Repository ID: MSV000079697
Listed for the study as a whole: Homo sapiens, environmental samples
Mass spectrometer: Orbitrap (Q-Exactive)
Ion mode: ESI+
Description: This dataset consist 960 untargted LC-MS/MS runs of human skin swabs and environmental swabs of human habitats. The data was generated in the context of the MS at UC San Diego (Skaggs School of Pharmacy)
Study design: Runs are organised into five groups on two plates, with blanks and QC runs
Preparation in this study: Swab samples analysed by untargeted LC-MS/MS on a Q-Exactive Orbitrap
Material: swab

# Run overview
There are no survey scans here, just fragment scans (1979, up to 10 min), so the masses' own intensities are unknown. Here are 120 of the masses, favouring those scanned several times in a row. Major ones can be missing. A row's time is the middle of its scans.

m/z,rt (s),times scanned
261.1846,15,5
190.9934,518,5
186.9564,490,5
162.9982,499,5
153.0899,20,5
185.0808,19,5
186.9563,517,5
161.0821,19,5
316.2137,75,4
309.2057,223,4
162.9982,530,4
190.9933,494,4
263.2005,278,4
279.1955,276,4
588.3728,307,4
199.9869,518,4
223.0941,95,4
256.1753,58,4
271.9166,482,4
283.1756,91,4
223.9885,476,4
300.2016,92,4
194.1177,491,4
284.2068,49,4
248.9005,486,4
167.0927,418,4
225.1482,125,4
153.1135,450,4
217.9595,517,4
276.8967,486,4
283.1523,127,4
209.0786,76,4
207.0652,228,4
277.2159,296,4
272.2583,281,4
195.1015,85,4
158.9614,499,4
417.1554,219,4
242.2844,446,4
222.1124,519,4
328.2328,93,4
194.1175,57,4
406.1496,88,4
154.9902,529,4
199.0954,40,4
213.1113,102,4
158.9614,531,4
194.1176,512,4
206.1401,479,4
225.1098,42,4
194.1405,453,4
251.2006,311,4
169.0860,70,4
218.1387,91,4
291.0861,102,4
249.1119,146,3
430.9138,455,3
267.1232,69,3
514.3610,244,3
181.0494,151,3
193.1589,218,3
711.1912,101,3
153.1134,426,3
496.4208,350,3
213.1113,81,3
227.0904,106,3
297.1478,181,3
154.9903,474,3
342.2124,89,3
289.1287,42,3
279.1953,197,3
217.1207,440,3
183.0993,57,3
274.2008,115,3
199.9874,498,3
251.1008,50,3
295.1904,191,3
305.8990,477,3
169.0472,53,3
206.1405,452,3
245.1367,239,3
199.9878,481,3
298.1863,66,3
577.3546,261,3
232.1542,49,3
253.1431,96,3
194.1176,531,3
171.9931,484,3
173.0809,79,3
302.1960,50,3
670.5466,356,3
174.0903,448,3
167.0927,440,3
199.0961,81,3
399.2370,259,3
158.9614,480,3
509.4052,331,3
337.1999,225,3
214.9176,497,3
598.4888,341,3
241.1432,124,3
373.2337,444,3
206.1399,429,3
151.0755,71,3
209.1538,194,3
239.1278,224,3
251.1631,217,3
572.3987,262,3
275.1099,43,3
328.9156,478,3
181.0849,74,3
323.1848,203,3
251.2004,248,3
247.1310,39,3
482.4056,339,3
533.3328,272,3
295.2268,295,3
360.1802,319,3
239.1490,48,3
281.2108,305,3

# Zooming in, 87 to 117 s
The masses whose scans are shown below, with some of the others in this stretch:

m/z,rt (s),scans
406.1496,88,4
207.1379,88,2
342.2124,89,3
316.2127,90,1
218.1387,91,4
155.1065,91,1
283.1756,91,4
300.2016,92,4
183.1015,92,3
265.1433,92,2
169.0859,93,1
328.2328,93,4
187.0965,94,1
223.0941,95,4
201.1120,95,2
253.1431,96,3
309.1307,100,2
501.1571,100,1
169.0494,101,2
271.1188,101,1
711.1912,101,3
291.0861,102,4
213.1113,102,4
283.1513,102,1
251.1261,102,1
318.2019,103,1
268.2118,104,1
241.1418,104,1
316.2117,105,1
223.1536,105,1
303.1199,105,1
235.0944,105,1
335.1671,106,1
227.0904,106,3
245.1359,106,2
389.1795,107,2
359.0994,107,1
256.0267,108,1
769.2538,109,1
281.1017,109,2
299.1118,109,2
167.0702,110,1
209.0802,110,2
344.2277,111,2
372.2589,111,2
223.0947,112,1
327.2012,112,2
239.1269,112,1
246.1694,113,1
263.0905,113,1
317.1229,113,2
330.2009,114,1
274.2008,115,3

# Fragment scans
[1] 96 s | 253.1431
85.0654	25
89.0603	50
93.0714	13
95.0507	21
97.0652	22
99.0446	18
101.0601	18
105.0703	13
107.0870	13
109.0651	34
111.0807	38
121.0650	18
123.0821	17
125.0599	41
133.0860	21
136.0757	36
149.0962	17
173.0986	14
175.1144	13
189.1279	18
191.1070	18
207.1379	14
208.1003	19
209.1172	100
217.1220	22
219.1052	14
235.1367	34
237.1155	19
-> The ion is C14H21O4+.
Assigned peaks: m/z 217.1220 C14H17O2+ (2 H2O lost); m/z 209.1172 C12H17O3+ (C2H4O lost); m/z 207.1379 C13H19O2+ (CH2O2 lost); m/z 191.1070 C12H15O2+ (C2H6O2 lost); m/z 189.1279 C13H17O+ (CH2O2 + H2O lost); m/z 149.0962 C10H13O+ (C4H8O3 lost); m/z 125.0599 C7H9O2+ (C7H12O2 lost); m/z 121.0650 C8H9O+ (C6H12O3 lost); m/z 111.0807 C7H11O+ (C7H10O3 lost); m/z 109.0651 C7H9O+ (C7H12O3 lost); m/z 105.0703 C8H9+ (C6H12O4 lost); m/z 101.0601 C5H9O2+ (C9H12O2 lost); m/z 99.0446 C5H7O2+ (C9H14O2 lost); m/z 97.0652 C6H9O+ (C8H12O3 lost); m/z 85.0654 C5H9O+ (C9H12O3 lost)

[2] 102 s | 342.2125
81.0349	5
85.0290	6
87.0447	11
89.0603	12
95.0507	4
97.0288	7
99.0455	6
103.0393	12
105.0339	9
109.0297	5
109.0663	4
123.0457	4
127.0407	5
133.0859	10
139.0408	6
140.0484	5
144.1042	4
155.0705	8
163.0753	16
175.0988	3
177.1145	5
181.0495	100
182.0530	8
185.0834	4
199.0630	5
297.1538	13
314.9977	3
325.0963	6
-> Best ion formula, uncertain: C14H32NO8+.
Assigned peaks: m/z 297.1538 C12H25O8+ (C2H7N lost); m/z 181.0495 C9H9O4+; m/z 163.0753 C10H11O2+; m/z 155.0705 C8H11O3+; m/z 133.0859 C6H13O3+; m/z 105.0339 C7H5O+; m/z 103.0393 C4H7O3+; m/z 97.0288 C5H5O2+; m/z 89.0603 C4H9O2+; m/z 87.0447 C4H7O2+; m/z 85.0290 C4H5O2+

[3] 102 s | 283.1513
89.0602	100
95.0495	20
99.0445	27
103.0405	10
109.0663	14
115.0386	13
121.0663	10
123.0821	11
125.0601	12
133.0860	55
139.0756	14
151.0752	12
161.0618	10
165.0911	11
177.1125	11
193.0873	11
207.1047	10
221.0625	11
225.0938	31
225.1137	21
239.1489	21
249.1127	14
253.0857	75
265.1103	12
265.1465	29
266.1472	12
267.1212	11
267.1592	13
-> Small ions: 133.0860 C6H13O3+, 115.0386 C5H7O3+, 99.0445 C5H7O2+, 89.0602 C4H9O2+. No confident formula. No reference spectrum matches.

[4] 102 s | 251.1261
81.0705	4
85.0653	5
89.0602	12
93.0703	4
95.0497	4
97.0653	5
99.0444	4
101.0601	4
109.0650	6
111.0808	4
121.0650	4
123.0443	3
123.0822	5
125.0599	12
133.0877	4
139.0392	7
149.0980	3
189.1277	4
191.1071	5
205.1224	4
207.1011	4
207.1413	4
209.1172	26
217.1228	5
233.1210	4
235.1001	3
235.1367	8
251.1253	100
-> Best ion formula, uncertain: C12H20NaO4+. This scan alone may not settle the call.
Assigned peaks: m/z 251.1253 precursor; m/z 209.1172 C12H17O3+; m/z 191.1071 C12H15O2+; m/z 139.0392 C7H7O3+; m/z 125.0599 C7H9O2+ (C5H11NaO2 lost); m/z 123.0443 C7H7O2+; m/z 121.0650 C8H9O+; m/z 111.0808 C7H11O+ (C5H9NaO3 lost); m/z 109.0650 C7H9O+ (C5H11NaO3 lost); m/z 101.0601 C5H9O2+ (C7H11NaO2 lost); m/z 99.0444 C5H7O2+ (C7H13NaO2 lost); m/z 97.0653 C6H9O+ (C6H11NaO3 lost); m/z 95.0497 C6H7O+ (C6H13NaO3 lost); m/z 93.0703 C7H9+ (C5H11NaO4 lost); m/z 89.0602 C4H9O2+ (C8H11NaO2 lost); m/z 85.0653 C5H9O+ (C7H11NaO3 lost); m/z 81.0705 C6H9+ (C6H11NaO4 lost)

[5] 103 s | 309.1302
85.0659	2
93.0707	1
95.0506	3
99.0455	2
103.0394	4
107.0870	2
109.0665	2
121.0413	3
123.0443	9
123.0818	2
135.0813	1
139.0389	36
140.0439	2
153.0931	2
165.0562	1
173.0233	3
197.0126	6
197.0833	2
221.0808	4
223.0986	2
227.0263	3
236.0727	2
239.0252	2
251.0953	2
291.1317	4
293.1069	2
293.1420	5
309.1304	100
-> Best ion formula, uncertain: C14H22NaO6+. This ion alone may not settle the call.
Assigned peaks: m/z 309.1304 precursor; m/z 221.0808 C12H13O4+; m/z 139.0389 C7H7O3+ (C7H15NaO3 lost); m/z 123.0443 C7H7O2+ (C7H15NaO4 lost); m/z 103.0394 C4H7O3+; m/z 93.0707 C7H9+; m/z 85.0659 C5H9O+

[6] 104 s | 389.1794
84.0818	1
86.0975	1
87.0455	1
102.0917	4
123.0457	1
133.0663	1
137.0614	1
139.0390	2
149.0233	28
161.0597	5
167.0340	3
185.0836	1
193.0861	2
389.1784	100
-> Small ions: 139.0390 C7H7O3+, 102.0917 C5H12NO+. No confident formula. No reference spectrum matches.

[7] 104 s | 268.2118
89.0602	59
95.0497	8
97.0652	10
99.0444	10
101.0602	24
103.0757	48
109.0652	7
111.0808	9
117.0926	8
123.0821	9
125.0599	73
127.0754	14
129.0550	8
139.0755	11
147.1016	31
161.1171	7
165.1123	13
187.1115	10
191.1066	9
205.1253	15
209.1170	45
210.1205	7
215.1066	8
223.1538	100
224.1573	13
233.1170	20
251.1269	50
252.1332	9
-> Best ion formula, uncertain: C12H30NO5+.
Assigned peaks: m/z 223.1538 C10H23O5+ (C2H7N lost); m/z 165.1123 C7H17O4+ (C5H13NO lost); m/z 147.1016 C7H15O3+; m/z 139.0755 C8H11O2+; m/z 129.0550 C6H9O3+; m/z 127.0754 C7H11O2+; m/z 125.0599 C7H9O2+; m/z 111.0808 C7H11O+; m/z 109.0652 C7H9O+; m/z 103.0757 C5H11O2+; m/z 101.0602 C5H9O2+; m/z 99.0444 C5H7O2+; m/z 97.0652 C6H9O+; m/z 95.0497 C6H7O+; m/z 89.0602 C4H9O2+

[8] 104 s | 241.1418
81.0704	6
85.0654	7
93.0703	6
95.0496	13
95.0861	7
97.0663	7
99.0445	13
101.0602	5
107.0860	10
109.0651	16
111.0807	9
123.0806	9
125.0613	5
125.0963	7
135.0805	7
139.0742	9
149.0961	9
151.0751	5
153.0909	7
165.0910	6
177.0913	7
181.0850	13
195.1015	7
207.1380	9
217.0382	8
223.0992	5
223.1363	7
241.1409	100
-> Best ion formula, uncertain: C11H22NaO4+. This scan alone may not settle the call.

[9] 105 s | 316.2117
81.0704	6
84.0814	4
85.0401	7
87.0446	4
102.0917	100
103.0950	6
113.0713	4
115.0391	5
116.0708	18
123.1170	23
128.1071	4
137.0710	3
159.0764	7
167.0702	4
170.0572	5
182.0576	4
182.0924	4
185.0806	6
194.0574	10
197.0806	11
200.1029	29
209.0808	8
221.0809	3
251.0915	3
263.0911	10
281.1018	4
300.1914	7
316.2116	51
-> Ion C16H30NO5+, likely [M+H]+ of C16H29NO5; structure open.
Assigned peaks: m/z 316.2116 precursor; m/z 185.0806 C9H13O4+ (C7H17NO lost); m/z 123.1170 C9H15+ (C7H15NO5 lost); m/z 116.0708 C5H10NO2+; m/z 115.0391 C5H7O3+; m/z 102.0917 C5H12NO+; m/z 84.0814 C5H10N+; m/z 81.0704 C6H9+
Structure candidates for C16H29NO5 [M+H]+, most likely first: COC(=O)CCC(=O)OCCN1C(C)(C)CC(O)CC1(C)C, p=0.13; something else, p=0.87

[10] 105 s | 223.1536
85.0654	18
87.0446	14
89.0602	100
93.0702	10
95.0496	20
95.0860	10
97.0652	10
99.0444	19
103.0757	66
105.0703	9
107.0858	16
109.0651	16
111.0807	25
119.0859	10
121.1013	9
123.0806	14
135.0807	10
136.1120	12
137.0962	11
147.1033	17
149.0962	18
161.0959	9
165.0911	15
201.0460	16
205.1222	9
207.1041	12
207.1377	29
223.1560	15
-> Best ion formula, uncertain: C10H23O5+.
Assigned peaks: m/z 223.1560 precursor; m/z 137.0962 C9H13O+; m/z 135.0807 C9H11O+; m/z 121.1013 C9H13+; m/z 119.0859 C9H11+; m/z 111.0807 C7H11O+; m/z 109.0651 C7H9O+; m/z 107.0858 C8H11+; m/z 105.0703 C8H9+; m/z 103.0757 C5H11O2+ (C5H12O3 lost); m/z 99.0444 C5H7O2+; m/z 97.0652 C6H9O+; m/z 95.0860 C7H11+; m/z 95.0496 C6H7O+; m/z 93.0702 C7H9+; m/z 89.0602 C4H9O2+ (C6H14O3 lost); m/z 87.0446 C4H7O2+; m/z 85.0654 C5H9O+
Structure candidates for C10H22O5 [M+H]+, most likely first: Tetraglyme, COCCOCCOCCOCCOC, p=0.26; something else, p=0.74

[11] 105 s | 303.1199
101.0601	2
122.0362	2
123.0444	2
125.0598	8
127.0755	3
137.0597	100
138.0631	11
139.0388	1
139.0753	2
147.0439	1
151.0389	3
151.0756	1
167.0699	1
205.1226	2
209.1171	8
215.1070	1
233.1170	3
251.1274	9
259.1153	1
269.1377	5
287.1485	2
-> Small ions: 125.0598 C7H9O2+. No confident formula. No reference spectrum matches.

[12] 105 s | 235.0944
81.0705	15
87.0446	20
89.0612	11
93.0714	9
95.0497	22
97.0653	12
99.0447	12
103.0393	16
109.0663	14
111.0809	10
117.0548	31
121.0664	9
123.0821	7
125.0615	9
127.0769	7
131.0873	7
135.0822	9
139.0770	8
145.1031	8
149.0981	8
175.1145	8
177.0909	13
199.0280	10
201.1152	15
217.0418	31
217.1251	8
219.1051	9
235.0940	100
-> The ion is C11H16NaO4+. This ion alone may not settle the call.

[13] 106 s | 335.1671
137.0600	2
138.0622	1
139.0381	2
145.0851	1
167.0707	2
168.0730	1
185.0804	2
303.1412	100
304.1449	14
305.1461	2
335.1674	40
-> Mass differences fit CH4O to 303.1412. Tentative formulas, best first: C19H27O3S+, score 0.17. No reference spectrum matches.

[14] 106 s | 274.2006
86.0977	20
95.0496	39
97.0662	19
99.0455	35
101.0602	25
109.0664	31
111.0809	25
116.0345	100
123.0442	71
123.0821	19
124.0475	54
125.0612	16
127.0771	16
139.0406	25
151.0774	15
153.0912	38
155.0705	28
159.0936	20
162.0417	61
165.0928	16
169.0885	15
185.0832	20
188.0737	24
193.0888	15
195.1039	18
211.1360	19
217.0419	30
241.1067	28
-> Best ion formula, uncertain: C14H28NO4+. This scan alone may not settle the call. Much of the strong signal is not assigned to this ion.

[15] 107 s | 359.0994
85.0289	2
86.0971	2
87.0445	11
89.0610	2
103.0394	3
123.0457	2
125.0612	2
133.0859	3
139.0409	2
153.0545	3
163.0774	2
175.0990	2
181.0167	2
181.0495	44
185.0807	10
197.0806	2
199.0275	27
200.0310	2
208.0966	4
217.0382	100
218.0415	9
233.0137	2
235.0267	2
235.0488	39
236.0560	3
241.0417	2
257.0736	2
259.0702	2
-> Small ions: 87.0445 C4H7O2+. Tentative formulas, best first: C14H20N2O7P+, score 0.13. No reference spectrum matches.

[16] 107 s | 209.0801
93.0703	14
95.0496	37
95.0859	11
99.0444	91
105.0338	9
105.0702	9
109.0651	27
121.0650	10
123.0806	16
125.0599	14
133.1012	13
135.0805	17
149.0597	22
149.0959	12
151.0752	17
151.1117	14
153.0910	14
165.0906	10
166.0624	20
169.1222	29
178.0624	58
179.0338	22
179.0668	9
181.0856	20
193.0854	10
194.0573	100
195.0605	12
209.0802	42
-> Ion C11H13O4+, likely [M+H]+ of C11H12O4; structure open.
Assigned peaks: m/z 209.0802 precursor; m/z 194.0573 C10H10O4+•; m/z 181.0856 C10H13O3+ (CO lost); m/z 179.0338 C9H7O4+ (C2H6 lost); m/z 178.0624 C10H10O3+•; m/z 166.0624 C9H10O3+•; m/z 165.0906 C10H13O2+ (CO2 lost); m/z 153.0910 C9H13O2+ (C2O2 lost); m/z 151.0752 C9H11O2+ (C2H2O2 lost); m/z 149.0597 C9H9O2+ (C2H4O2 lost); m/z 135.0805 C9H11O+ (C2H2O3 lost); m/z 125.0599 C7H9O2+ (C4H4O2 lost); m/z 121.0650 C8H9O+ (C3H4O3 lost); m/z 109.0651 C7H9O+ (C4H4O3 lost); m/z 105.0702 C8H9+ (C3H4O4 lost); m/z 105.0338 C7H5O+ (C4H8O3 lost); m/z 99.0444 C5H7O2+ (C6H6O2 lost); m/z 95.0859 C7H11+ (C4H2O4 lost); m/z 95.0496 C6H7O+ (C5H6O3 lost); m/z 93.0703 C7H9+ (C4H4O4 lost)
Structure candidates for C11H12O4 [M+H]+, most likely first: 4,6,7-trimethoxy-1-benzofuran, COc1cc(OC)c2ccoc2c1OC, p=0.21; 4,5,7-trimethoxy-2-benzofuran, COc1cc(OC)c2cocc2c1OC, p=0.04; 4,5,6-trimethoxy-1-benzofuran, COc1cc2occc2c(OC)c1OC, p=0.04; something else, p=0.71

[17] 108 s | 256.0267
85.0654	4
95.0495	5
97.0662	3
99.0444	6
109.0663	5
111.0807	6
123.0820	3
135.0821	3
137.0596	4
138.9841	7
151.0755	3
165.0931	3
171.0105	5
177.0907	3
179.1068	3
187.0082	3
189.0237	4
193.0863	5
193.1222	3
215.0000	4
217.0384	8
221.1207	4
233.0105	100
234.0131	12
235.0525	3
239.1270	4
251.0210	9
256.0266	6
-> Likely iron adduct ion: FeC9H14NO4+.

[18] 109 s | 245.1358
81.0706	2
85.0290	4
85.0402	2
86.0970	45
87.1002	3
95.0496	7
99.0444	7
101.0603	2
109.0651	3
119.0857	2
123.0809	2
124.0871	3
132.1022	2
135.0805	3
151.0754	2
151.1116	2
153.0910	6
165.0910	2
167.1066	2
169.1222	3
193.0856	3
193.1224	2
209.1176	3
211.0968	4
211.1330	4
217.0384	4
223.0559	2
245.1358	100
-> Tentative formulas, best first: C8H17N6O3+, score 0.55. The first would be C8H16N6O3 as [M+H]+. Assuming C8H17N6O3+: assigned ions: 124.0871 C6H10N3+, 86.0970 C5H12N+, 85.0402 C3H5N2O+, 85.0290 C4H5O2+. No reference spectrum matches.

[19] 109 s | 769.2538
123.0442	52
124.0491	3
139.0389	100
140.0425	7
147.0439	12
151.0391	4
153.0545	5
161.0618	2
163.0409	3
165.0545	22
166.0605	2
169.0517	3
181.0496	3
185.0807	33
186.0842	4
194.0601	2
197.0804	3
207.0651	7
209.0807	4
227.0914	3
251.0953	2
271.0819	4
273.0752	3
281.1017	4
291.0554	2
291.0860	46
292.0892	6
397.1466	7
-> Best ion formula, uncertain: C35H45O19+.
Assigned peaks: m/z 291.0860 C15H15O6+; m/z 271.0819 C12H15O7+; m/z 209.0807 C11H13O4+; m/z 207.0651 C11H11O4+; m/z 185.0807 C9H13O4+; m/z 165.0545 C9H9O3+; m/z 153.0545 C8H9O3+; m/z 147.0439 C9H7O2+; m/z 139.0389 C7H7O3+; m/z 123.0442 C7H7O2+

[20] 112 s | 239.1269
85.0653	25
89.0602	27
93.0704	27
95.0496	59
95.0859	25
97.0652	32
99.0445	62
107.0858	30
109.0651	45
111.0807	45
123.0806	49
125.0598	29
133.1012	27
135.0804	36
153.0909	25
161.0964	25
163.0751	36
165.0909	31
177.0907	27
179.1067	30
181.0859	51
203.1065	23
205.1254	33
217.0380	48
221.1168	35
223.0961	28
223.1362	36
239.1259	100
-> Mass differences fit H2O to 221.1168, C2H4O2 to 179.1067, C5H8O4 to 107.0858, C6H10O4 to 93.0704. Tentative formulas, best first: C13H19O4+, score 0.83. The first would be C13H18O4 as [M+H]+. Assuming C13H19O4+: fragments: 223.0961 C12H15O4+, 221.1168 C13H17O3+, 203.1065 C13H15O2+, 181.0859 C10H13O3+, 179.1067 C11H15O2+, 177.0907 C11H13O2+, 165.0909 C10H13O2+, 163.0751 C10H11O2+, 161.0964 C11H13O+, 153.0909 C9H13O2+, 135.0804 C9H11O+, 133.1012 C10H13+, 125.0598 C7H9O2+, 111.0807 C7H11O+, 109.0651 C7H9O+, 107.0858 C8H11+, 99.0445 C5H7O2+, 97.0652 C6H9O+, 95.0859 C7H11+, 95.0496 C6H7O+, 93.0704 C7H9+, 89.0602 C4H9O2+, 85.0653 C5H9O+. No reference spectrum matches. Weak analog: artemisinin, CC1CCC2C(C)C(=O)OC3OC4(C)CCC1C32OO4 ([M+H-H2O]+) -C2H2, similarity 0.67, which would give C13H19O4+.

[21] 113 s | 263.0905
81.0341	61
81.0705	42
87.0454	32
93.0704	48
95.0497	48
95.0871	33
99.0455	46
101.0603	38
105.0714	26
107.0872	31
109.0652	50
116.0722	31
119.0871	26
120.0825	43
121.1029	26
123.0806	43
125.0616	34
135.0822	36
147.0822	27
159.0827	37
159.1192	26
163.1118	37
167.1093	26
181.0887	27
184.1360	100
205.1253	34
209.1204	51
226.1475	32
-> Small ions: 163.1118 C11H15O+, 109.0652 C7H9O+, 101.0603 C5H9O2+, 95.0497 C6H7O+, 93.0704 C7H9+, 81.0705 C6H9+, 81.0341 C5H5O+. No confident formula. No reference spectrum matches.

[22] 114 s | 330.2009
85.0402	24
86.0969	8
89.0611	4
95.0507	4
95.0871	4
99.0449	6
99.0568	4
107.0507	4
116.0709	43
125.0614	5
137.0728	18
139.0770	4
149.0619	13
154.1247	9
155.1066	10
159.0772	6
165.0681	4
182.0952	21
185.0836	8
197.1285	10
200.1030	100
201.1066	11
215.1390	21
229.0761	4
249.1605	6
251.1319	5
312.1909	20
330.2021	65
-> Best ion formula, uncertain: C15H28N3O5+. This scan alone may not settle the call.
Assigned peaks: m/z 330.2021 precursor; m/z 312.1909 C15H26N3O4+ (H2O lost); m/z 249.1605 C14H21N2O2+; m/z 215.1390 C10H19N2O3+ (C5H9NO2 lost); m/z 200.1030 C8H14N3O3+ (C7H14O2 lost); m/z 197.1285 C10H17N2O2+ (C5H11NO3 lost); m/z 159.0772 C6H11N2O3+ (C9H17NO2 lost); m/z 155.1066 C9H15O2+ (C6H13N3O3 lost); m/z 116.0709 C5H10NO2+; m/z 99.0449 C5H7O2+; m/z 86.0969 C5H12N+; m/z 85.0402 C3H5N2O+

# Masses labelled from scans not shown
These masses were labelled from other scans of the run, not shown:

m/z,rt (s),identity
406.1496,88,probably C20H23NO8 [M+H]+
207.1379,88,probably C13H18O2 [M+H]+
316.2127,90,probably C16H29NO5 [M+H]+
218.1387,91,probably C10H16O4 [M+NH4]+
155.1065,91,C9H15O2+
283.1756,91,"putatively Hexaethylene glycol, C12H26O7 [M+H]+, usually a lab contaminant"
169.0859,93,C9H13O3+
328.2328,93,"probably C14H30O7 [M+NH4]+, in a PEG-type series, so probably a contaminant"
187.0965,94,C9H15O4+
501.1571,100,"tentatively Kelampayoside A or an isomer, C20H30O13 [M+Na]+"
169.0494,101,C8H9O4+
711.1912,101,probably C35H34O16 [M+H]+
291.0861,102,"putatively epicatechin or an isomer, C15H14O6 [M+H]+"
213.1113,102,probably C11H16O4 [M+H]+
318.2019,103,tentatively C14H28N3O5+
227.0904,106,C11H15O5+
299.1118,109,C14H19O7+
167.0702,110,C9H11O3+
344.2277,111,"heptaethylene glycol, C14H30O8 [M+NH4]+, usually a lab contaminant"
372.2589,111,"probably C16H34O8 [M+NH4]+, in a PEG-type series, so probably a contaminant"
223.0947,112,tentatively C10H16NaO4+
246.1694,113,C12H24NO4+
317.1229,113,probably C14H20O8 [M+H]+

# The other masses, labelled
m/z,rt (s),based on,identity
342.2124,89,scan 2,tentatively C14H32NO8+
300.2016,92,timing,"probably [M+NH4]+ of the molecule that gives 283.1756 (putatively Hexaethylene glycol), usually a lab contaminant"
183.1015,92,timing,probably [M+H-H2O]+ of the molecule that gives 218.1387 (C10H16O4)
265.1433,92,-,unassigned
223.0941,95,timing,probably [M+Na]+ of the molecule that gives 218.1387 (C10H16O4)
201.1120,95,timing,probably [M+H]+ of the molecule that gives 218.1387 (C10H16O4)
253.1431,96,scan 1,C14H21O4+
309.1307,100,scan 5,tentatively C14H22NaO6+
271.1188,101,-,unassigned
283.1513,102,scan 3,unassigned
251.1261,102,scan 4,tentatively C12H20NaO4+
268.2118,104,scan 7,tentatively C12H30NO5+
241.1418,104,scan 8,tentatively C11H22NaO4+
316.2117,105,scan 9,probably C16H29NO5 [M+H]+
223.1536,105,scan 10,tentatively C10H23O5+
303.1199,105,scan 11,unassigned
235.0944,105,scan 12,probably C11H16NaO4+
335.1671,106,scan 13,unassigned
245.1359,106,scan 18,unassigned
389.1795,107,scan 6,unassigned
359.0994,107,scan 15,unassigned
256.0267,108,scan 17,probably an iron adduct ion
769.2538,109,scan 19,tentatively C35H45O19+
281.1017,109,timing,probably [M+H-2H2O]+ of the molecule that gives 317.1229 (C14H20O8)
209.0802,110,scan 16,probably C11H12O4 [M+H]+
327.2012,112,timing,"probably [M+H]+ of the molecule that gives 344.2277 (heptaethylene glycol), usually a lab contaminant"
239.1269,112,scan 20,unassigned
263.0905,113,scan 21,unassigned
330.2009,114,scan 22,tentatively C15H28N3O5+
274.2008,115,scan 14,tentatively C14H28NO4+ (the spectrum may be mixed)

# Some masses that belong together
- At 91 s, 4 masses probably come from one molecule, C10H16O4: 218.1387 [M+NH4]+, 201.1120 [M+H]+, 223.0941 [M+Na]+ and 183.1015 [M+H-H2O]+.
- At 91 s, 2 masses probably come from one molecule, putatively Hexaethylene glycol (C12H26O7), usually a lab contaminant: 283.1756 [M+H]+ and 300.2016 [M+NH4]+.
- At 111 s, 2 masses probably come from one molecule, heptaethylene glycol (C14H30O8), usually a lab contaminant: 344.2277 [M+NH4]+ and 327.2012 [M+H]+.
- At 113 s, 2 masses probably come from one molecule, C14H20O8: 317.1229 [M+H]+ and 281.1017 [M+H-2H2O]+.